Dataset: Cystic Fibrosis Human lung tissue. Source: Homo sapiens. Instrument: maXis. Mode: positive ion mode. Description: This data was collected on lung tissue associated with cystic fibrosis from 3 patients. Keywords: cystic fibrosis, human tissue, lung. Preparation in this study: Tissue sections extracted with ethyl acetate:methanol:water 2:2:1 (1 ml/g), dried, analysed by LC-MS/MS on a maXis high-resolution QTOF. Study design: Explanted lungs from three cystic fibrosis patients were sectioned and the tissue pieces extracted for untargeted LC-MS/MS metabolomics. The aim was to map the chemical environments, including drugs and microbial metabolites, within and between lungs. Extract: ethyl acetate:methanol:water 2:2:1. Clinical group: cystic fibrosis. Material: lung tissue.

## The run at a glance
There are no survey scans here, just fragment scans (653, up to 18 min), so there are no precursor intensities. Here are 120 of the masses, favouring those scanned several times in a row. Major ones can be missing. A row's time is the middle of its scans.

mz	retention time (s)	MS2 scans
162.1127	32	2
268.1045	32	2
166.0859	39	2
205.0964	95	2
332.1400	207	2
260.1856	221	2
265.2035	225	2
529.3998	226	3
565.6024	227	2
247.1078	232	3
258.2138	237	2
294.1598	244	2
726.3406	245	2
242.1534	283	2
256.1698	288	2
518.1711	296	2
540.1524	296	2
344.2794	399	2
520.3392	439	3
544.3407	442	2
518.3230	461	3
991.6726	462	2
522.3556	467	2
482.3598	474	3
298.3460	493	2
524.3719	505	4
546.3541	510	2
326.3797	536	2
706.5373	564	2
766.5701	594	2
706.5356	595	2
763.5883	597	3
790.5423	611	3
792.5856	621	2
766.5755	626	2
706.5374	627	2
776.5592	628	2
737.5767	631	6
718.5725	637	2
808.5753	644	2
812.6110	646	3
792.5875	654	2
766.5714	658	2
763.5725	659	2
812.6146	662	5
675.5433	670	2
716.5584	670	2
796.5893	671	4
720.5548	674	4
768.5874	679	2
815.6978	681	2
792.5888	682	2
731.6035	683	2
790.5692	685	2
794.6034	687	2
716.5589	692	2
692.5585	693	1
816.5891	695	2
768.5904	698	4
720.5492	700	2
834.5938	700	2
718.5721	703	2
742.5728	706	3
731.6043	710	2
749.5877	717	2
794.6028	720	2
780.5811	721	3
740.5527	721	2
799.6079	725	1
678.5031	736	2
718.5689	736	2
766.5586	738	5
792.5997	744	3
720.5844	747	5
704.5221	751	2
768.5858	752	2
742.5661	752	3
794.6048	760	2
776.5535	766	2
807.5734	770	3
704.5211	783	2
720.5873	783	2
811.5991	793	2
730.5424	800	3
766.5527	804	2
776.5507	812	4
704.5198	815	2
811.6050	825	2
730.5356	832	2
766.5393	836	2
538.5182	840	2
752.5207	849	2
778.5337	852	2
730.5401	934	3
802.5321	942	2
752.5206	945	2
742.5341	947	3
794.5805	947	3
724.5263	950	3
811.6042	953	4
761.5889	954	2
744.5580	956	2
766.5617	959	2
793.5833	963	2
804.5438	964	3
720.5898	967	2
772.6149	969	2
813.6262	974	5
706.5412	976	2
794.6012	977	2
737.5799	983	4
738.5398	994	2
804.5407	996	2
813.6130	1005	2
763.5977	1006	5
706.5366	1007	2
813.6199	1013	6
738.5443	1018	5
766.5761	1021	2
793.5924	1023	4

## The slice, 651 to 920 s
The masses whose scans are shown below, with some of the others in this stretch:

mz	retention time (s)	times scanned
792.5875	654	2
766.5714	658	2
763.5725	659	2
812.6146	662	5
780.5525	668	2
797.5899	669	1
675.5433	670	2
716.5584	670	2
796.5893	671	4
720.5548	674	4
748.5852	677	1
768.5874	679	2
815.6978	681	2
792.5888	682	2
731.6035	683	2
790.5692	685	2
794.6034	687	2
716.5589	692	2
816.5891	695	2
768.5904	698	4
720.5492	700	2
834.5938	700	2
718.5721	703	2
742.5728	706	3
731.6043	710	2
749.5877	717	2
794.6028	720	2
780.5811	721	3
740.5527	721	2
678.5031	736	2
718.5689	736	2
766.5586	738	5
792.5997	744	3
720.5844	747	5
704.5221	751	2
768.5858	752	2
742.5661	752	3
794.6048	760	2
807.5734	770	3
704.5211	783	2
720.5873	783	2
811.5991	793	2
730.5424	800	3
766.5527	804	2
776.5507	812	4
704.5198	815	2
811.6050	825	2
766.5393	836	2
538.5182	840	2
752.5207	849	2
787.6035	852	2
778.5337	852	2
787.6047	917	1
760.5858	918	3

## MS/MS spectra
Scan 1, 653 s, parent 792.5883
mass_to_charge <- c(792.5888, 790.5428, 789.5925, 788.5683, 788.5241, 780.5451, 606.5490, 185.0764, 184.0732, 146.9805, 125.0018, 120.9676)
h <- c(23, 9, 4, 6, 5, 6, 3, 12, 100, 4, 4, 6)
Tentative composition C46H83NO7P+. Estimated probability 0.67. Likely class: Glycerophospholipids.
Fragment ions:
m/z 120.9676 C2H2O4P+
m/z 792.5888 C46H83NO7P+ (precursor)

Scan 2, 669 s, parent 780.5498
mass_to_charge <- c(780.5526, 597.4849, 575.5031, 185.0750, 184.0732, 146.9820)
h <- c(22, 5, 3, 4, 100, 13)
Tentative composition C42H80NNaO8P+. Estimated probability 0.62.
Fragment ions:
m/z 146.9820 C2H5NaO4P+
m/z 780.5526 C42H80NNaO8P+ (precursor)

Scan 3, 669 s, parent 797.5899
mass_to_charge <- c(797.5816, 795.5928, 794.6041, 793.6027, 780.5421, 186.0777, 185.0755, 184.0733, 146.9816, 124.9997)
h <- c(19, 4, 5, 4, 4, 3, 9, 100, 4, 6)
Tentative composition C45H83NO8P+.

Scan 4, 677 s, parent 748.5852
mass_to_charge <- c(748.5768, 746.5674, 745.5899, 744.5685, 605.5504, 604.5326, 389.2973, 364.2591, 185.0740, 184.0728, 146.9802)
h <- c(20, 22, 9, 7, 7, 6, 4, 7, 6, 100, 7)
Ion C41H83NO8P+, likely [M+H]+ of C41H82NO8P; structure open. Estimated probability 0.96.
Fragment ions:
m/z 364.2591 C18H39NO4P+
m/z 604.5326 C38H70NO4+
m/z 605.5504 C39H73O4+
m/z 748.5768 C41H83NO8P+ (precursor)

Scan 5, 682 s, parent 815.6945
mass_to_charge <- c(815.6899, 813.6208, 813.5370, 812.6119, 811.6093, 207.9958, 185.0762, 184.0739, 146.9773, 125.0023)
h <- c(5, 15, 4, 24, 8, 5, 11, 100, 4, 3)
Ion C47H96N2O6P+, likely [M+H]+ of C47H95N2O6P; structure open. A better scan would help confirm this. Estimated probability 0.86.

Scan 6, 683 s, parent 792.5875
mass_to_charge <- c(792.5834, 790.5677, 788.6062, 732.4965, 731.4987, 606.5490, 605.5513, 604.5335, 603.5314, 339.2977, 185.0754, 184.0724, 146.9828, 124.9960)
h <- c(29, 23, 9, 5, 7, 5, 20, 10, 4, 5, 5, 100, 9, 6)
Ion C46H83NO7P+, likely [M+H]+ of C46H82NO7P; structure open. Estimated probability 0.81. Likely class: Glycerophospholipids.
Fragment ions:
m/z 146.9828 C4H4O4P+
m/z 605.5513 C39H73O4+
m/z 606.5490 C38H72NO4+
m/z 792.5834 C46H83NO7P+ (precursor)

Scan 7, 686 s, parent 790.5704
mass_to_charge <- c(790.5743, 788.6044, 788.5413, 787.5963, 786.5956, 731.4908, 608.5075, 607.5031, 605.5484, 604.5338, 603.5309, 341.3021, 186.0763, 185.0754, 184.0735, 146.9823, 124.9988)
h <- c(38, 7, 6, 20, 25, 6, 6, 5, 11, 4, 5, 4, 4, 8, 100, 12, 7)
Ion C46H81NO7P+, likely [M+H]+ of C46H80NO7P; structure open. Estimated probability 0.85.
Fragment ions:
m/z 605.5484 C39H73O4+
m/z 790.5743 C46H81NO7P+ (precursor)

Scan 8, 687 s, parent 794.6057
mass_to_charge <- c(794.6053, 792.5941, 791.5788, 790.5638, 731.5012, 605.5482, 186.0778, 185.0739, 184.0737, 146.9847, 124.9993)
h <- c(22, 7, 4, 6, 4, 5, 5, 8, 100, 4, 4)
Tentative composition C46H85NO7P+. Estimated probability 0.63.
Fragment ions:
m/z 605.5482 C39H73O4+
m/z 794.6053 C46H85NO7P+ (precursor)

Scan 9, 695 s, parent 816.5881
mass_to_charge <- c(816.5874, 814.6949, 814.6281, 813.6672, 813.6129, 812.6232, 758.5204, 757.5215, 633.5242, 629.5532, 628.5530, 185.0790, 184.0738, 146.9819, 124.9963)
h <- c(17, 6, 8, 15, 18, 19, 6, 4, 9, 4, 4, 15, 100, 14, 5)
Tentative composition C46H84NNaO7P+. A better scan would help confirm this. Estimated probability 0.70.
Fragment ions:
m/z 146.9819 C2H5NaO4P+
m/z 816.5874 C46H84NNaO7P+ (precursor)

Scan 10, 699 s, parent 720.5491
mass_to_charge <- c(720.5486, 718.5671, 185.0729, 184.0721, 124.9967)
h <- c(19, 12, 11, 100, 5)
Probably PC 31:0, C39H78NO8P, as [M+H]+. A better scan would help confirm this. Estimated probability 0.72.

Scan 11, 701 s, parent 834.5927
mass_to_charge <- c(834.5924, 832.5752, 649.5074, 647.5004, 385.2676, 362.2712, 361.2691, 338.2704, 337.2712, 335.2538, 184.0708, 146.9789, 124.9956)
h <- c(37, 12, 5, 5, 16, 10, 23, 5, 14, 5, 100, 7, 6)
Tentative composition C48H85NO8P+. A better scan would help confirm this.

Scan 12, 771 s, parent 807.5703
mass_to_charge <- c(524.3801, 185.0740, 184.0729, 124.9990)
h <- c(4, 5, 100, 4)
Probably PC 38:6, C46H80NO8P, as [M+H]+. What was isolated is the M+1 isotope of that ion. Estimated probability 0.86.

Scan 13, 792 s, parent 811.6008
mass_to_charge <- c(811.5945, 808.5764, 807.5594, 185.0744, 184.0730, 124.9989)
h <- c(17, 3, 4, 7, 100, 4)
A weak lead: PC 38:4, C46H84NO8P, [M+H]+. What was isolated is the M+1 isotope of that ion. Estimated probability 0.54.

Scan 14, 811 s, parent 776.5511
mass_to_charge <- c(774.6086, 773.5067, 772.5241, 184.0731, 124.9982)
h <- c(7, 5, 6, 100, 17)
Tentative composition C41H79NO10P+.

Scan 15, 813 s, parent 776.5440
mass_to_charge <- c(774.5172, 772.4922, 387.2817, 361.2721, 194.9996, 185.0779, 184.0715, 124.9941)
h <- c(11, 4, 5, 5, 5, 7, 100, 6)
Tentative composition C41H79NO10P+. Estimated probability 0.74.
Fragment ions:
m/z 361.2721 C23H37O3+

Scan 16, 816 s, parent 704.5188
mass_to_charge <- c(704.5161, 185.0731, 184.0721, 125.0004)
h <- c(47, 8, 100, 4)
Ion C38H75NO8P+, likely [M+H]+ of C38H74NO8P; structure open. Estimated probability 0.79.

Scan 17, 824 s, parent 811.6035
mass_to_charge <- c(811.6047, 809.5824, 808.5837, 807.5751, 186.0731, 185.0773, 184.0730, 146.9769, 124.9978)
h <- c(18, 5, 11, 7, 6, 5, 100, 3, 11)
Probably PC 38:4, C46H84NO8P, as [M+H]+. What was isolated is the M+1 isotope of that ion. Estimated probability 0.87.

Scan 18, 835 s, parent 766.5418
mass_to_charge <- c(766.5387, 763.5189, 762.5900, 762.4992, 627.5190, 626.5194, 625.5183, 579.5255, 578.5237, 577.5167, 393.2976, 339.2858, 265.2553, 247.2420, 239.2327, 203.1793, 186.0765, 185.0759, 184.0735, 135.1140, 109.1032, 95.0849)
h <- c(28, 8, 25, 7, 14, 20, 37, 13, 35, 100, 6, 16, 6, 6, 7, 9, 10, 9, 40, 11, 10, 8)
Tentative composition C43H77NO8P+. A better scan would help confirm this. Estimated probability 0.79.
Fragment ions:
m/z 95.0849 C7H11+
m/z 203.1793 C15H23+
m/z 247.2420 C18H31+
m/z 393.2976 C24H41O4+
m/z 577.5167 C37H69O4+
m/z 625.5183 C41H69O4+
m/z 766.5387 C43H77NO8P+ (precursor)

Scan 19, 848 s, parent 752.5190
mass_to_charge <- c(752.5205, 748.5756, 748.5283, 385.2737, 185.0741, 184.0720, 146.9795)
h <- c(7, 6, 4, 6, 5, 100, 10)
Ion C42H75NO8P+, likely [M+H]+ of C42H74NO8P; structure open. A better scan would help confirm this. Estimated probability 0.72.

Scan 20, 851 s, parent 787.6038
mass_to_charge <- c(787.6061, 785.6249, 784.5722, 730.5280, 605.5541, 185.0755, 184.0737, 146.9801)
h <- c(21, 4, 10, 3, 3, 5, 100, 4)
Composition C44H85NO8P+; not identified further. What was isolated is the M+1 isotope of that ion. Estimated probability 0.95.

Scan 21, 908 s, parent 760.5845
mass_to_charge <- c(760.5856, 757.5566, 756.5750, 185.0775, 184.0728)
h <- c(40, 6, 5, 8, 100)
Ion C42H83NO8P+, likely [M+H]+ of C42H82NO8P; structure open. Estimated probability 0.93. Likely class: Glycerophospholipids.

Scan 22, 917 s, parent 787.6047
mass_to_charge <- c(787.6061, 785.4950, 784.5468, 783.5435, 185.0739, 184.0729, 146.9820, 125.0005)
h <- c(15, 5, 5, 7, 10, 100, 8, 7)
Composition C44H85NO8P+; not identified further. Estimated probability 0.91. Likely class: Glycerophospholipids. What was isolated is the M+1 isotope of that ion.

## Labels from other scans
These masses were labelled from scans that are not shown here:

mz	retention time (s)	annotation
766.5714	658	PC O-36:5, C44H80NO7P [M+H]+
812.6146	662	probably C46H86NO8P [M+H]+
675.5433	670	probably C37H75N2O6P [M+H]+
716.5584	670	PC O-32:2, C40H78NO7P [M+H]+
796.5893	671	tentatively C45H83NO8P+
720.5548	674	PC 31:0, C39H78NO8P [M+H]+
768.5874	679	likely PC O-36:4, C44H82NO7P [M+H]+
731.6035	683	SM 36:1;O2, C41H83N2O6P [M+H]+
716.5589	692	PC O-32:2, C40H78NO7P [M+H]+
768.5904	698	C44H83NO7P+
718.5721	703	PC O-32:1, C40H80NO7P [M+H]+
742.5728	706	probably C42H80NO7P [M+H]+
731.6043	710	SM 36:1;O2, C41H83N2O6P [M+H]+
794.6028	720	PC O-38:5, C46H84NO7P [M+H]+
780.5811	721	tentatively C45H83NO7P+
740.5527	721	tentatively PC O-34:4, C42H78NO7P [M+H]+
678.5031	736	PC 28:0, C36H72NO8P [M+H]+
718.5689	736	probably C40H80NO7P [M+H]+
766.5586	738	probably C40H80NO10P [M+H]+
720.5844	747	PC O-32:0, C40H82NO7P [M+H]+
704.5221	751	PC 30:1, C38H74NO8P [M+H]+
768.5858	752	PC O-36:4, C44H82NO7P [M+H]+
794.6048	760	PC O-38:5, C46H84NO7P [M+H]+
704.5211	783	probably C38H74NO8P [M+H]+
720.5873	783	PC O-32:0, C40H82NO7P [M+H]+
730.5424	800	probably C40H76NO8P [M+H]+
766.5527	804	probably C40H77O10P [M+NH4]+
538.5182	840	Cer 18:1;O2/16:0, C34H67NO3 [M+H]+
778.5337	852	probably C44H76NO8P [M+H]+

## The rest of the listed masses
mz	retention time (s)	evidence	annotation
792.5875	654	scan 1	tentatively C46H83NO7P+
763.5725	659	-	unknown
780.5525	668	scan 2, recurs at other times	tentatively C42H80NNaO8P+ (perhaps background, or a peak's tail)
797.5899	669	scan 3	perhaps an isotope peak of C45H83NO8P+
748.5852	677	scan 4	probably C41H82NO8P [M+H]+
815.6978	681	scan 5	probably C47H95N2O6P [M+H]+
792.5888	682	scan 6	probably C46H82NO7P [M+H]+
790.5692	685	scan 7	probably C46H80NO7P [M+H]+
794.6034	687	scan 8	tentatively C46H85NO7P+
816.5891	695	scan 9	tentatively C46H84NNaO7P+
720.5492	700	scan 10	likely PC 31:0, C39H78NO8P [M+H]+
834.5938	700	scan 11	tentatively C48H85NO8P+
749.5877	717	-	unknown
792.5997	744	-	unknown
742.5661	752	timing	probably [M+Na]+ of the molecule that gives 720.5844 (PC O-32:0)
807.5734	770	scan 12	perhaps an isotope peak of C46H81NO8P+
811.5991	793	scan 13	perhaps an isotope peak of C46H85NO8P+
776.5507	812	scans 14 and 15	tentatively C41H79NO10P+
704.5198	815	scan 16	probably C38H74NO8P [M+H]+
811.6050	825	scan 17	perhaps an isotope peak of C46H85NO8P+
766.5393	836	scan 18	tentatively C43H77NO8P+
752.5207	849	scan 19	probably C42H74NO8P [M+H]+
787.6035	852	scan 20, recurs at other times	perhaps an isotope peak of C44H85NO8P+ (perhaps background, or a peak's tail)
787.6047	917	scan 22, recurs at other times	perhaps an isotope peak of C44H85NO8P+ (perhaps background, or a peak's tail)
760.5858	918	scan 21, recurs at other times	probably C42H82NO8P [M+H]+ (perhaps background, or a peak's tail)

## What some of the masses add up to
- At 747 s, 2 masses probably come from one molecule, PC O-32:0 (C40H82NO7P): 720.5844 [M+H]+ and 742.5661 [M+Na]+.